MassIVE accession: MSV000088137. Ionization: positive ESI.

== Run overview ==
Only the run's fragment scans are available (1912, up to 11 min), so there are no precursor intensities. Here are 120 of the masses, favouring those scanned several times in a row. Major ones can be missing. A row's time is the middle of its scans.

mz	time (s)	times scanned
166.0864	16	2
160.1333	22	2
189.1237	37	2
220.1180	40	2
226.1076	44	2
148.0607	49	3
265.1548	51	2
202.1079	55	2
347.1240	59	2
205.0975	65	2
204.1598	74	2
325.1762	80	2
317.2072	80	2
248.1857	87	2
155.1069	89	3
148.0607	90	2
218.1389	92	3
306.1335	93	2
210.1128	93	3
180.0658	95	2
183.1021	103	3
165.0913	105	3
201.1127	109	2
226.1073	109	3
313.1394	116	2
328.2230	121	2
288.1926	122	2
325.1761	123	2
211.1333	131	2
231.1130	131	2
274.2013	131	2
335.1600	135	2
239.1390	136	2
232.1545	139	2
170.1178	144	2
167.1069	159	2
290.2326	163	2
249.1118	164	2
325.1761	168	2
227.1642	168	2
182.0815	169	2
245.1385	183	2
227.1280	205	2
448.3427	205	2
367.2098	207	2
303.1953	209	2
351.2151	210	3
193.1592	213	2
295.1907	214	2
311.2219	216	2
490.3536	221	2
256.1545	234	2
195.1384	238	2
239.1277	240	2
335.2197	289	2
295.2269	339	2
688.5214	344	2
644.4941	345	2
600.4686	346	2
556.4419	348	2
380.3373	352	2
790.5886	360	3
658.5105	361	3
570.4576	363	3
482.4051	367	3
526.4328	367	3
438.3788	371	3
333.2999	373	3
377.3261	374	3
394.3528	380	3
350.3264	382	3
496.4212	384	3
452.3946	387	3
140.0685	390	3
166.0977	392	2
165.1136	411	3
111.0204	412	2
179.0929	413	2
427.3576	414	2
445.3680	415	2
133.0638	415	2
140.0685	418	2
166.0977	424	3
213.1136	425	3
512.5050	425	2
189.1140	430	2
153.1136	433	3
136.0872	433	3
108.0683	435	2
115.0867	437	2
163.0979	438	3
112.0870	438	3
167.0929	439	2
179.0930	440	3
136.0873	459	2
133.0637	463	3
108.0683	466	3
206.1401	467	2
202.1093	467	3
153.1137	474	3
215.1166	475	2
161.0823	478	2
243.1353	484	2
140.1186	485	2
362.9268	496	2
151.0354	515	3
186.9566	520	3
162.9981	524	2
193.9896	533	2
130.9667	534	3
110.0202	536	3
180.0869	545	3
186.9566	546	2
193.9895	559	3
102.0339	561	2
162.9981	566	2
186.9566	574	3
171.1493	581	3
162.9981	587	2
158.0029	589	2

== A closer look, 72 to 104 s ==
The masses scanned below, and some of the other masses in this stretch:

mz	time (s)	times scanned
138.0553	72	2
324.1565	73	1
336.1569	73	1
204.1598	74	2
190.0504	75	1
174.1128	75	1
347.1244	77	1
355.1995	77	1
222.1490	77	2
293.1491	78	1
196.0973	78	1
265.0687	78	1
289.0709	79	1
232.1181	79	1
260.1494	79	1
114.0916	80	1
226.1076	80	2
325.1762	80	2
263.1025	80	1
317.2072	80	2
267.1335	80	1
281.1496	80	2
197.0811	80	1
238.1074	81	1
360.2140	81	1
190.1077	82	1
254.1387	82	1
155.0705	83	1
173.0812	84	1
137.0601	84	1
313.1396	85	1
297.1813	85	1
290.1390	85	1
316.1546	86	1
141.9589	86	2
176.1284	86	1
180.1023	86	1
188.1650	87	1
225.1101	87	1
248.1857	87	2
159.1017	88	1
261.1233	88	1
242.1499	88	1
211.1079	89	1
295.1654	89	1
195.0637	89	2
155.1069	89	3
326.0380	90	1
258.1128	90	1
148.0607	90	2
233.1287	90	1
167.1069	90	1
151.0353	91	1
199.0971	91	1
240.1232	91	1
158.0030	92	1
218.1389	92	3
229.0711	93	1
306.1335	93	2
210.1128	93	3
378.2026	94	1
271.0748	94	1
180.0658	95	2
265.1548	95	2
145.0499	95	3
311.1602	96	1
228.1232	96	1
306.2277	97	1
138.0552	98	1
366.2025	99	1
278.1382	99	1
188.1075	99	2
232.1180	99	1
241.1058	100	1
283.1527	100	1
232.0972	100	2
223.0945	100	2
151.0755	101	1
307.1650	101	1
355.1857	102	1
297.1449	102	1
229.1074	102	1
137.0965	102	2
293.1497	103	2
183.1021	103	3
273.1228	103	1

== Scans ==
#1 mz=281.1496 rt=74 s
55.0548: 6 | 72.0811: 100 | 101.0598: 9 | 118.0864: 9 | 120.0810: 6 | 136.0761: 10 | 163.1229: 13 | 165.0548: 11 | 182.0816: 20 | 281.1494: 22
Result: Tentative: Val-Tyr (C14H20N2O4, [M+H]+), CC(C)C(N)C(=O)NC(Cc1ccc(O)cc1)C(=O)O, or a close isomer. Class: Organic acids and derivatives / Carboxylic acids and derivatives.
Peak formulas, by exact mass:
281.1494: precursor
182.0816: C9H12NO3+ (loss of C5H9NO)
165.0548: C9H9O3+
136.0761: C8H10NO+
72.0811: C4H10N+
55.0548: C4H7+

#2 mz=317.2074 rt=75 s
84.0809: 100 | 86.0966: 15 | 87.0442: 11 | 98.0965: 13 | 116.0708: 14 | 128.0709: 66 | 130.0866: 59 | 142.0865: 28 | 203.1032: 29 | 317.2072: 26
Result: Likely formula C15H28N2O5 ([M+H]+, ion C15H29N2O5+). (p = 0.85). Likely class: Carboxylic acids and derivatives.
Peak formulas, by exact mass:
317.2072: precursor
203.1032: C8H15N2O4+
142.0865: C7H12NO2+
130.0866: C6H12NO2+
128.0709: C6H10NO2+
116.0708: C5H10NO2+
98.0965: C6H12N+
87.0442: C4H7O2+
86.0966: C5H12N+
84.0809: C5H10N+

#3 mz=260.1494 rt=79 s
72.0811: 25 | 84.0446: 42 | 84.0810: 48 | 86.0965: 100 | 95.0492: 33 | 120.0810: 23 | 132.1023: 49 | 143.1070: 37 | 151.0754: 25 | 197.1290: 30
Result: Best ion formula, uncertain: C12H22NO5+. (p = 0.87). Likely class: Carboxylic acids and derivatives.
Peak formulas, by exact mass:
151.0754: C9H11O2+
143.1070: C8H15O2+
132.1023: C6H14NO2+
120.0810: C8H10N+
95.0492: C6H7O+
86.0965: C5H12N+
84.0810: C5H10N+
84.0446: C4H6NO+
72.0811: C4H10N+

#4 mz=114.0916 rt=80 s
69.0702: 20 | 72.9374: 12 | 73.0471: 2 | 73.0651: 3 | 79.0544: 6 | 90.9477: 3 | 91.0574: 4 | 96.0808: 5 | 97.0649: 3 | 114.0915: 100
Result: Ion formula C6H12NO+; adduct and structure open. (p = 1.00).
Peak formulas, by exact mass:
114.0915: precursor
97.0649: C6H9O+ (loss of NH3)
96.0808: C6H10N+ (loss of H2O)
79.0544: C6H7+ (loss of H2O + NH3)
73.0651: C4H9O+ (loss of C2H3N)
69.0702: C5H9+ (loss of CH3NO)

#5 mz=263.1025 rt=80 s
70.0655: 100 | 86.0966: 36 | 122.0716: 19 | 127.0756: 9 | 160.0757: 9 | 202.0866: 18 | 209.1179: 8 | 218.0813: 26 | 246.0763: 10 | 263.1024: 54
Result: Likely formula C13H14N2O4 ([M+H]+, ion C13H15N2O4+). (p = 0.84).
Peak formulas, by exact mass:
263.1024: precursor
246.0763: C13H12NO4+ (loss of NH3)
218.0813: C12H12NO3+ (loss of CH3NO)
202.0866: C12H12NO2+ (loss of CH3NO2)
160.0757: C10H10NO+
127.0756: C7H11O2+
70.0655: C4H8N+

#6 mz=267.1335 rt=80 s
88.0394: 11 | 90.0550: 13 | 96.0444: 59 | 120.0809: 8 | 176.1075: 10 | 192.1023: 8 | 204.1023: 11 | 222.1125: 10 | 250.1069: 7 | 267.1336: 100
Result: Best ion formula, uncertain: C13H19N2O4+. (p = 0.81).
Peak formulas, by exact mass:
267.1336: precursor
250.1069: C13H16NO4+ (loss of NH3)
222.1125: C12H16NO3+ (loss of CH3NO)
204.1023: C12H14NO2+ (loss of CH5NO2)
192.1023: C11H14NO2+ (loss of C2H5NO2)
176.1075: C11H14NO+ (loss of C2H5NO3)
120.0809: C8H10N+
96.0444: C5H6NO+
90.0550: C3H8NO2+
88.0394: C3H6NO2+

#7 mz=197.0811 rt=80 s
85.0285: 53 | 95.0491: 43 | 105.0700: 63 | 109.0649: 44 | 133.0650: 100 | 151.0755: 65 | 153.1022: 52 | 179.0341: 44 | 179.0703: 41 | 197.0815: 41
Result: Precursor ion composition C10H13O4+; no structure assigned.
Peak formulas, by exact mass:
197.0815: precursor
179.0703: C10H11O3+ (loss of H2O)
151.0755: C9H11O2+ (loss of CH2O2)
133.0650: C9H9O+ (loss of CH2O2 + H2O)
109.0649: C7H9O+ (loss of C3H4O3)
105.0700: C8H9+ (loss of C2H4O4)
95.0491: C6H7O+
85.0285: C4H5O2+

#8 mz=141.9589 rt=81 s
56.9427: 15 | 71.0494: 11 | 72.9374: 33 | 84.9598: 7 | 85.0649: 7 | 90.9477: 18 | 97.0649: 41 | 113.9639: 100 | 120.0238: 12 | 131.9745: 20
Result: Probably not a sample metabolite as such: iron adduct ion, FeC3H4NO2+. (p = 0.97)

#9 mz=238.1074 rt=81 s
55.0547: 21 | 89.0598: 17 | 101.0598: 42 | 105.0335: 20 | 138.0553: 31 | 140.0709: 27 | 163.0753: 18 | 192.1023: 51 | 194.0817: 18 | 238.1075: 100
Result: Likely formula C12H15NO4 ([M+H]+, ion C12H16NO4+). (p = 0.92).
Peak formulas, by exact mass:
238.1075: precursor
194.0817: C10H12NO3+ (loss of C2H4O)
192.1023: C11H14NO2+ (loss of CH2O2)
163.0753: C10H11O2+ (loss of C2H5NO2)
140.0709: C7H10NO2+ (loss of C5H6O2)
138.0553: C7H8NO2+
105.0335: C7H5O+
101.0598: C5H9O2+
89.0598: C4H9O2+
55.0547: C4H7+
Possible structures for C12H15NO4 [M+H]+ (probability):
CC(C)=CC=C1C=C(C(=O)O)NC(C(=O)O)C1: 7%
CC1OC(=O)Cn2c(C=O)ccc2C(O)C1C: 4%
something else: 89%

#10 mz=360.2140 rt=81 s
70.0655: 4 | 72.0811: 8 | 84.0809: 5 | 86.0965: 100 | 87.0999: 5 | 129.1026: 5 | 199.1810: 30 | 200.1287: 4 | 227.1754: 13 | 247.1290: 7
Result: Likely formula C16H29N3O6 ([M+H]+, ion C16H30N3O6+). (p = 0.97).
Peak formulas, by exact mass:
247.1290: C10H19N2O5+
227.1754: C12H23N2O2+
199.1810: C11H23N2O+
129.1026: C6H13N2O+
86.0965: C5H12N+
84.0809: C5H10N+
72.0811: C4H10N+
Possible structures for C16H29N3O6 [M+H]+ (probability):
Ile-Ile-Asp, CCC(C)C(N)C(=O)NC(C(=O)NC(CC(=O)O)C(=O)O)C(C)CC: 11%
Ile-Leu-Asp, CCC(C)C(N)C(=O)NC(CC(C)C)C(=O)NC(CC(=O)O)C(=O)O: 9%
Leu-Ile-Asp, CCC(C)C(NC(=O)C(N)CC(C)C)C(=O)NC(CC(=O)O)C(=O)O: 8%
Leu-Leu-Asp, CC(C)CC(N)C(=O)NC(CC(C)C)C(=O)NC(CC(=O)O)C(=O)O: 6%
something else: 66%

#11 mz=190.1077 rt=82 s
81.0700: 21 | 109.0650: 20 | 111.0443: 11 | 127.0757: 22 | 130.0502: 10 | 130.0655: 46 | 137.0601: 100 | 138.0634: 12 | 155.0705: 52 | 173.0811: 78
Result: Likely formula C8H12O4 ([M+NH4]+, ion C8H16NO4+). (p = 0.93).
Peak formulas, by exact mass:
173.0811: C8H13O4+ (loss of NH3)
155.0705: C8H11O3+ (loss of H2O + NH3)
137.0601: C8H9O2+ (loss of 2 H2O + NH3)
127.0757: C7H11O2+ (loss of CH5NO2)
111.0443: C6H7O2+
109.0650: C7H9O+
81.0700: C6H9+

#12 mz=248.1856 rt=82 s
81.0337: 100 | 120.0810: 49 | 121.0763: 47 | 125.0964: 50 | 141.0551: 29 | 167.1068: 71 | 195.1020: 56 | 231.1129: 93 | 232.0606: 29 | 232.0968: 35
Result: Best ion formula, uncertain: C12H26NO4+. (p = 0.61).
Peak formulas, by exact mass:
167.1068: C10H15O2+
125.0964: C8H13O+
81.0337: C5H5O+

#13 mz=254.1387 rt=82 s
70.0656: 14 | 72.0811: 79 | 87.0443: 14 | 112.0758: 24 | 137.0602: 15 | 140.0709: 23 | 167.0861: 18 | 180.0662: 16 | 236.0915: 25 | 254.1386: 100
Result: Likely formula C13H19NO4 ([M+H]+, ion C13H20NO4+). (p = 0.82).
Peak formulas, by exact mass:
254.1386: precursor
180.0662: C9H10NO3+ (loss of C4H10O)
140.0709: C7H10NO2+
137.0602: C8H9O2+
112.0758: C6H10NO+
87.0443: C4H7O2+
72.0811: C4H10N+
70.0656: C4H8N+
Possible structures for C13H19NO4 [M+H]+ (probability):
CC(C)C(NCCc1ccc(O)c(O)c1)C(=O)O: 7%
2-(butylamino)-3-(3,4-dihydroxyphenyl)propanoic acid, CCCCNC(Cc1ccc(O)c(O)c1)C(=O)O: 5%
something else: 88%

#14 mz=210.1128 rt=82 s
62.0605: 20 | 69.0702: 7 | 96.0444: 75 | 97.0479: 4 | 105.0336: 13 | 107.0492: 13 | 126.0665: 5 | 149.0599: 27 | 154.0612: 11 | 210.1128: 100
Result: Ion formula C11H16NO3+; adduct and structure open. (p = 0.96).
Peak formulas, by exact mass:
210.1128: precursor
149.0599: C9H9O2+ (loss of C2H7NO)
107.0492: C7H7O+
105.0336: C7H5O+
96.0444: C5H6NO+
69.0702: C5H9+
62.0605: C2H8NO+

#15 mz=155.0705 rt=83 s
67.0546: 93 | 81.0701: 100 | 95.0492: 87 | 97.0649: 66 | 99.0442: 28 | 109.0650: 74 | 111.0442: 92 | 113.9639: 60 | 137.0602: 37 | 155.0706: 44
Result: Comes out with scan 11, and together they fit one molecule, C8H12O4, as [M+NH4]+ there and [M+H-H2O]+ here. That would make the ion C8H11O3+.
Peak formulas, by exact mass:
155.0706: precursor
137.0602: C8H9O2+ (loss of H2O)
111.0442: C6H7O2+ (loss of C2H4O)
109.0650: C7H9O+ (loss of CH2O2)
99.0442: C5H7O2+ (loss of C3H4O)
97.0649: C6H9O+ (loss of C2H2O2)
95.0492: C6H7O+ (loss of C2H4O2)
81.0701: C6H9+ (loss of C2H2O3)
67.0546: C5H7+ (loss of C3H4O3)

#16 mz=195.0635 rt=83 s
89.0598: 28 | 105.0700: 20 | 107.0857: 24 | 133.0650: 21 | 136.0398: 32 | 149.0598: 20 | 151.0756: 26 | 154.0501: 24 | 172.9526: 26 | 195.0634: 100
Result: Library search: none. No confident formula. Low-mass fragments fit 154.0501 C7H8NO3+, 107.0857 C8H11+, 105.0700 C8H9+, 89.0598 C4H9O2+. Often a marker: 89.0598 (polyethylene glycol unit); isomers are possible.

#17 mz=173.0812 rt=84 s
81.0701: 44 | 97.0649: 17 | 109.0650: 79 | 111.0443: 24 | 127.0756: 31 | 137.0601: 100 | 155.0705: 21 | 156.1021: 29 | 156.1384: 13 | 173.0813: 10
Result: Elutes with scan 11, and the two masses fit one molecule, C8H12O4, as [M+NH4]+ there and [M+H]+ here. So this ion is probably C8H13O4+.
Peak formulas, by exact mass:
173.0813: precursor
155.0705: C8H11O3+ (loss of H2O)
137.0601: C8H9O2+ (loss of 2 H2O)
127.0756: C7H11O2+ (loss of CH2O2)
111.0443: C6H7O2+ (loss of C2H6O2)
109.0650: C7H9O+ (loss of CH2O2 + H2O)
97.0649: C6H9O+ (loss of C2H4O3)
81.0701: C6H9+ (loss of C2H4O4)

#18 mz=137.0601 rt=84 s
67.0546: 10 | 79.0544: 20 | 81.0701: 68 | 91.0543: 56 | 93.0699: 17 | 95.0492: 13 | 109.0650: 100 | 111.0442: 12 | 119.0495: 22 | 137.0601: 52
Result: Elutes with scan 11, and together they fit one molecule, C8H12O4, as [M+NH4]+ there and [M+H-2H2O]+ here. That would make the ion C8H9O2+.
Peak formulas, by exact mass:
137.0601: precursor
119.0495: C8H7O+ (loss of H2O)
111.0442: C6H7O2+ (loss of C2H2)
109.0650: C7H9O+ (loss of CO)
95.0492: C6H7O+ (loss of C2H2O)
93.0699: C7H9+ (loss of CO2)
91.0543: C7H7+ (loss of CH2O2)
81.0701: C6H9+ (loss of C2O2)
79.0544: C6H7+ (loss of C2H2O2)
67.0546: C5H7+ (loss of C3H2O2)

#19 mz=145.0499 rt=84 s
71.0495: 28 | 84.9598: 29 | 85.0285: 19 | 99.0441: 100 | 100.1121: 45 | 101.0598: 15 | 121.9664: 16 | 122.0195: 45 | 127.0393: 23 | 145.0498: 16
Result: Ion formula C6H9O4+; adduct and structure open. (p = 0.96).
Peak formulas, by exact mass:
145.0498: precursor
127.0393: C6H7O3+ (loss of H2O)
101.0598: C5H9O2+ (loss of CO2)
99.0441: C5H7O2+ (loss of CH2O2)
85.0285: C4H5O2+ (loss of C2H4O2)
71.0495: C4H7O+ (loss of C2H2O3)

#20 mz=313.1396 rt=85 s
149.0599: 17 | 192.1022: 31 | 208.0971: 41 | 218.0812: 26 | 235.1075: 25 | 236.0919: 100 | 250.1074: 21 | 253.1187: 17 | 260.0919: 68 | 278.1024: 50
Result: Likely formula C14H20N2O6 ([M+H]+, ion C14H21N2O6+). (p = 0.82).
Peak formulas, by exact mass:
278.1024: C14H16NO5+ (loss of H2O + NH3)
260.0919: C14H14NO4+ (loss of 2 H2O + NH3)
253.1187: C12H17N2O4+ (loss of C2H4O2)
250.1074: C13H16NO4+ (loss of CH5NO2)
236.0919: C12H14NO4+ (loss of C2H7NO2)
235.1075: C12H15N2O3+ (loss of C2H6O3)
218.0812: C12H12NO3+
208.0971: C11H14NO3+
192.1022: C11H14NO2+
149.0599: C9H9O2+

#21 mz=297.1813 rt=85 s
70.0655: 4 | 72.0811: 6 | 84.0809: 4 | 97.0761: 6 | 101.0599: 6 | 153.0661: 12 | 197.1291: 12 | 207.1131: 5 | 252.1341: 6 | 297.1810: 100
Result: Ion formula C15H25N2O4+; adduct and structure open. (p = 0.95).
Peak formulas, by exact mass:
297.1810: precursor
207.1131: C11H15N2O2+ (loss of C4H10O2)
197.1291: C10H17N2O2+
153.0661: C7H9N2O2+
101.0599: C5H9O2+
97.0761: C5H9N2+
84.0809: C5H10N+
72.0811: C4H10N+
70.0655: C4H8N+

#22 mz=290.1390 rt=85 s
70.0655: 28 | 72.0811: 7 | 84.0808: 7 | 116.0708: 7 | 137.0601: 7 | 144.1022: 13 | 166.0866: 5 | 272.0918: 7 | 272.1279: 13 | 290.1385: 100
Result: Ion formula C16H20NO4+; adduct and structure open. (p = 0.99).
Peak formulas, by exact mass:
290.1385: precursor
272.1279: C16H18NO3+ (loss of H2O)
166.0866: C9H12NO2+
144.1022: C7H14NO2+
137.0601: C8H9O2+
116.0708: C5H10NO2+
84.0808: C5H10N+
72.0811: C4H10N+
70.0655: C4H8N+

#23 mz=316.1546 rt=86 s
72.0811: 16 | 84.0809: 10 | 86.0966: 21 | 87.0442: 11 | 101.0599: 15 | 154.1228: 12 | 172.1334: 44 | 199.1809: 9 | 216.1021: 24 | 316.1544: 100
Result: Best ion formula, uncertain: C18H22NO4+. (p = 0.76).
Peak formulas, by exact mass:
316.1544: precursor
216.1021: C13H14NO2+
154.1228: C9H16NO+
101.0599: C5H9O2+
87.0442: C4H7O2+
86.0966: C5H12N+
84.0809: C5H10N+
72.0811: C4H10N+

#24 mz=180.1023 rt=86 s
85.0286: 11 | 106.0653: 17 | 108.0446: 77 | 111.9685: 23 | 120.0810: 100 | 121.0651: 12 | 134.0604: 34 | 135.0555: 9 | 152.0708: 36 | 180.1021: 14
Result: Likely Methyl l-phenylalaninate, COC(=O)C(N)Cc1ccccc1 or a close isomer (C10H13NO2, [M+H]+). (p = 0.82). Likely class: Carboxylic acids and derivatives.
Peak formulas, by exact mass:
180.1021: precursor
152.0708: C8H10NO2+ (loss of C2H4)
134.0604: C8H8NO+ (loss of C2H6O)
121.0651: C8H9O+ (loss of C2H5NO)
120.0810: C8H10N+ (loss of C2H4O2)
108.0446: C6H6NO+ (loss of C4H8O)
106.0653: C7H8N+ (loss of C3H6O2)
85.0286: C4H5O2+ (loss of C6H9N)
Possible structures for C10H13NO2 [M+H]+ (probability):
Methyl l-phenylalaninate, COC(=O)C(N)Cc1ccccc1: 44%
something else: 56%

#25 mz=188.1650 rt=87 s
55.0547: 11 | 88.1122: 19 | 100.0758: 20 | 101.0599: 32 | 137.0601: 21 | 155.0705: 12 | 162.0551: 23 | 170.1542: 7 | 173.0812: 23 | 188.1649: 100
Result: Likely formula C10H21NO2 ([M+H]+, ion C10H22NO2+). (p = 0.98).
Peak formulas, by exact mass:
188.1649: precursor
170.1542: C10H20NO+ (loss of H2O)
101.0599: C5H9O2+ (loss of C5H13N)
100.0758: C5H10NO+ (loss of C5H12O)
88.1122: C5H14N+
55.0547: C4H7+
Possible structures for C10H21NO2 [M+H]+ (probability):
5-(3-methylbutylamino)pentanoic acid, CC(C)CCNCCCCC(=O)O: 6%
5-(pentylamino)pentanoic acid, CCCCCNCCCCC(=O)O: 4%
something else: 90%

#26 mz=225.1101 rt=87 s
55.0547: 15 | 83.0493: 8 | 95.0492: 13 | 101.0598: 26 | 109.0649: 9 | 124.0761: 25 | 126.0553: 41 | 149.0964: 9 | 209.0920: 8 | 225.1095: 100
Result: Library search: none. No confident formula. Low-mass fragments fit 101.0598 C5H9O2+, 83.0493 C5H7O+, 55.0547 C4H7+.

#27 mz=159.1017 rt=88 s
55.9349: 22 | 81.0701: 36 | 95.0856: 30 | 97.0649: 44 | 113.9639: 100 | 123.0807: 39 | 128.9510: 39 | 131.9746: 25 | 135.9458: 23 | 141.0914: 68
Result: Likely formula C8H14O3 ([M+H]+, ion C8H15O3+). Much of the strong signal is not assigned to this ion.

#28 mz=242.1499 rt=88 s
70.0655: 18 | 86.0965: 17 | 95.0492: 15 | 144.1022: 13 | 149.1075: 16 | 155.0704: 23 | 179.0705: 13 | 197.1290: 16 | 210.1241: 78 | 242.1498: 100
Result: Likely formula C11H19N3O3 ([M+H]+, ion C11H20N3O3+). A better scan would help confirm this. (p = 0.80).
Peak formulas, by exact mass:
242.1498: precursor
210.1241: C10H16N3O2+ (loss of CH4O)
197.1290: C10H17N2O2+ (loss of CH3NO)
155.0704: C8H11O3+ (loss of C3H9N3)
149.1075: C9H13N2+ (loss of C2H7NO3)
144.1022: C7H14NO2+ (loss of C4H6N2O)
95.0492: C6H7O+
86.0965: C5H12N+
70.0655: C4H8N+

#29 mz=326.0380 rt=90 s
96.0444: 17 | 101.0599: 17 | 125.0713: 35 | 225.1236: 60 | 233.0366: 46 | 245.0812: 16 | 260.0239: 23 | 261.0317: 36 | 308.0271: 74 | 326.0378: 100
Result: [M+H]+ of C11H11N5O3S2; best candidate, uncertain: Urothion, CSc1c(C(O)CO)sc2nc3nc(N)[nH]c(=O)c3nc12. (p = 0.70). Likely class: Pteridines and derivatives.
Peak formulas, by exact mass:
326.0378: precursor
308.0271: C11H10N5O2S2+ (loss of H2O)
261.0317: C10H7N5O2S+•
260.0239: C10H6N5O2S+
233.0366: C9H7N5OS+•
125.0713: C6H9N2O+
101.0599: C5H9O2+
96.0444: C5H6NO+
Possible structures for C11H11N5O3S2 [M+H]+ (probability):
Urothion, CSc1c(C(O)CO)sc2nc3nc(N)[nH]c(=O)c3nc12: 70%
something else: 30%

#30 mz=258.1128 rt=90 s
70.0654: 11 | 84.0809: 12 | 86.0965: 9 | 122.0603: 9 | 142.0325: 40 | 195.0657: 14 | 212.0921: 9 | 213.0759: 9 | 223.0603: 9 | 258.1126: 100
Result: Best ion formula, uncertain: C15H16NO3+. A better scan would help confirm this.

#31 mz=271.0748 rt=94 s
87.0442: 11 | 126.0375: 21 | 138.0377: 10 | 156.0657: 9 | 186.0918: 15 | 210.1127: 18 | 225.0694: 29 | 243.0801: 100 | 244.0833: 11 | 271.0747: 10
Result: Best ion formula, uncertain: C11H15N2O4S+. (p = 0.76).
Peak formulas, by exact mass:
271.0747: precursor
243.0801: C10H15N2O3S+ (loss of CO)
225.0694: C10H13N2O2S+ (loss of CH2O2)
156.0657: C7H10NO3+
138.0377: C7H8NS+
126.0375: C6H8NS+
87.0442: C4H7O2+

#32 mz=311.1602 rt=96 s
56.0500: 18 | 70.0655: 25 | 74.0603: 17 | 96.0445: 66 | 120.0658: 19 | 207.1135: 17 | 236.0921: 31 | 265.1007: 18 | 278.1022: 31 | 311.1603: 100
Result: Best ion formula, uncertain: C15H23N2O5+. This ion alone may not settle the call. (p = 0.58).
Peak formulas, by exact mass:
311.1603: precursor
236.0921: C12H14NO4+ (loss of C3H9NO)
207.1135: C11H15N2O2+
120.0658: C4H10NO3+
96.0445: C5H6NO+
74.0603: C3H8NO+
70.0655: C4H8N+
56.0500: C3H6N+

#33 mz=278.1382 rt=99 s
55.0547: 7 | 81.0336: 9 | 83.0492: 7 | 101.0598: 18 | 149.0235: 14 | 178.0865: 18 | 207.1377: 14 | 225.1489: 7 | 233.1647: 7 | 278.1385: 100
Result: Best ion formula, uncertain: C15H20NO4+. (p = 0.57).
Peak formulas, by exact mass:
278.1385: precursor
207.1377: C13H19O2+ (loss of C2HNO2)
178.0865: C10H12NO2+
149.0235: C8H5O3+
101.0598: C5H9O2+
83.0492: C5H7O+
81.0336: C5H5O+
55.0547: C4H7+

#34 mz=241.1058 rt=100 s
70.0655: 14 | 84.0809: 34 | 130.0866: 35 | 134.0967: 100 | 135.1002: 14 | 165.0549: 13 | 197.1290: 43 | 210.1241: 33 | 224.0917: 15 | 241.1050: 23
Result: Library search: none. No confident formula. Low-mass fragments fit 134.0967 C9H12N+, 130.0866 C6H12NO2+, 84.0809 C5H10N+, 70.0655 C4H8N+. Often a marker: 84.0809 (lysine or pipecolate immonium); isomers are possible.

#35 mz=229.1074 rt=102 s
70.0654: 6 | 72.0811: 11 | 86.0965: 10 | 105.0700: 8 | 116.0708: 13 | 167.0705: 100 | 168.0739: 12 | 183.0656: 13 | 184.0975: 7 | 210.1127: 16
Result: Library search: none. No confident formula. Neutral losses: C2H6O to 183.0656. Low-mass fragments fit 105.0700 C8H9+, 86.0965 C5H12N+, 72.0811 C4H10N+, 70.0654 C4H8N+.

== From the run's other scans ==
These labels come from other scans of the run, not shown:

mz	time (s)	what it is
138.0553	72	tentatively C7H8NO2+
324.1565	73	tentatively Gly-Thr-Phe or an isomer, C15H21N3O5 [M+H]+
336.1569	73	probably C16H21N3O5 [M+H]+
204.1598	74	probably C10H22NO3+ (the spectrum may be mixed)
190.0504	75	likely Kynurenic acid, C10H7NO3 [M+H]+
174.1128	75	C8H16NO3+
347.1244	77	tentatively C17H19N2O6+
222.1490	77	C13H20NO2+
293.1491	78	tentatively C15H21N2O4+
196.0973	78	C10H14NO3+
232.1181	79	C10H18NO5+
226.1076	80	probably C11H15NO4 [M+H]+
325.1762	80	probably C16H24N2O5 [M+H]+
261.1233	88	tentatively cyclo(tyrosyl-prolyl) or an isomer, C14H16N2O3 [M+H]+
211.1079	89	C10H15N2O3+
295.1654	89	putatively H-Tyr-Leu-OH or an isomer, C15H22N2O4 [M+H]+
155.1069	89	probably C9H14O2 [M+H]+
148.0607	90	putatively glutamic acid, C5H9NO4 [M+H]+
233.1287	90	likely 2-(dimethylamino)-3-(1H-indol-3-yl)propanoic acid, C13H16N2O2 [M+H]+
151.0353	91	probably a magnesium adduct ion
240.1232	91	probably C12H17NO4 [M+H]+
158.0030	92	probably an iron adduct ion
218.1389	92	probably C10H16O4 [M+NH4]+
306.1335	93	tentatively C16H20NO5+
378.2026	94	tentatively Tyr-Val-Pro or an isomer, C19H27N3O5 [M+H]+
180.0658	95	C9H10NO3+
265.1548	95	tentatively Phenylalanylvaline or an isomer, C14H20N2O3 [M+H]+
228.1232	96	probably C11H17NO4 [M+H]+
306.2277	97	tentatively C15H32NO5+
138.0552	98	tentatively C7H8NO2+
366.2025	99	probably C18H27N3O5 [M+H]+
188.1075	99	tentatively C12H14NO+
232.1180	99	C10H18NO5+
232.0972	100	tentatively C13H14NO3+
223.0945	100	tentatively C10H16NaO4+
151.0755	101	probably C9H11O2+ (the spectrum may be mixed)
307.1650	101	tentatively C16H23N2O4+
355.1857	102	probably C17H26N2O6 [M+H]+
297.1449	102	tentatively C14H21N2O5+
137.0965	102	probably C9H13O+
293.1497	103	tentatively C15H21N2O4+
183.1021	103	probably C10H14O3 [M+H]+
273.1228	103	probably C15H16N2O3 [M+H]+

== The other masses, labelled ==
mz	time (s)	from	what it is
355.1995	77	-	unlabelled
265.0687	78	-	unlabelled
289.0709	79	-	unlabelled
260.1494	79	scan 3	tentatively C12H22NO5+
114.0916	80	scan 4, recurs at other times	C6H12NO+ (perhaps background, or a peak's tail)
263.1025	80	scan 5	probably C13H14N2O4 [M+H]+
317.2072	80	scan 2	probably C15H28N2O5 [M+H]+
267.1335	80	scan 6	tentatively C13H19N2O4+
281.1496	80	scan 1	tentatively Val-Tyr or an isomer, C14H20N2O4 [M+H]+
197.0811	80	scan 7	C10H13O4+
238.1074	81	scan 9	probably C12H15NO4 [M+H]+
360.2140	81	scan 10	probably C16H29N3O6 [M+H]+
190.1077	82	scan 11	probably C8H12O4 [M+NH4]+
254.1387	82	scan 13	probably C13H19NO4 [M+H]+
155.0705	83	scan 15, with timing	probably [M+H-H2O]+ of the molecule that gives 190.1077 (C8H12O4)
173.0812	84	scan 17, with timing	probably [M+H]+ of the molecule that gives 190.1077 (C8H12O4)
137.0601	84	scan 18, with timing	probably [M+H-2H2O]+ of the molecule that gives 190.1077 (C8H12O4)
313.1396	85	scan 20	probably C14H20N2O6 [M+H]+
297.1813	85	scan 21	C15H25N2O4+
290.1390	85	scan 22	C16H20NO4+
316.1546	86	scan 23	tentatively C18H22NO4+
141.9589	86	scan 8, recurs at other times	probably an iron adduct ion (perhaps background, or a peak's tail)
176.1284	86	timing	probably [M+NH4]+ of the molecule that gives 159.1017 (C8H14O3)
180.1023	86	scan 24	likely Methyl l-phenylalaninate or an isomer, C10H13NO2 [M+H]+
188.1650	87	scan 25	probably C10H21NO2 [M+H]+
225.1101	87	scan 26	unlabelled
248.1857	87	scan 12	tentatively C12H26NO4+
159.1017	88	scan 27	probably C8H14O3 [M+H]+ (the spectrum may be mixed)
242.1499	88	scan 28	probably C11H19N3O3 [M+H]+
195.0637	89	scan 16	unlabelled
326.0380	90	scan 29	tentatively Urothion, C11H11N5O3S2 [M+H]+
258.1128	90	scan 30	tentatively C15H16NO3+
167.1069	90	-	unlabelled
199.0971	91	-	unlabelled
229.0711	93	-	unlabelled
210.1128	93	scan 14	C11H16NO3+
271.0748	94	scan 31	tentatively C11H15N2O4S+
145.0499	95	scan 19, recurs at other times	C6H9O4+ (perhaps background, or a peak's tail)
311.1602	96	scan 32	tentatively C15H23N2O5+
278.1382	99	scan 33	tentatively C15H20NO4+
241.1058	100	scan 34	unlabelled
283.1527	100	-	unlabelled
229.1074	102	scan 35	unlabelled

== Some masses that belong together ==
- At 82 s, 4 masses probably come from one molecule, C8H12O4: 190.1077 [M+NH4]+, 173.0812 [M+H]+, 155.0705 [M+H-H2O]+ and 137.0601 [M+H-2H2O]+.
- At 88 s, 2 masses probably come from one molecule, C8H14O3: 159.1017 [M+H]+ and 176.1284 [M+NH4]+.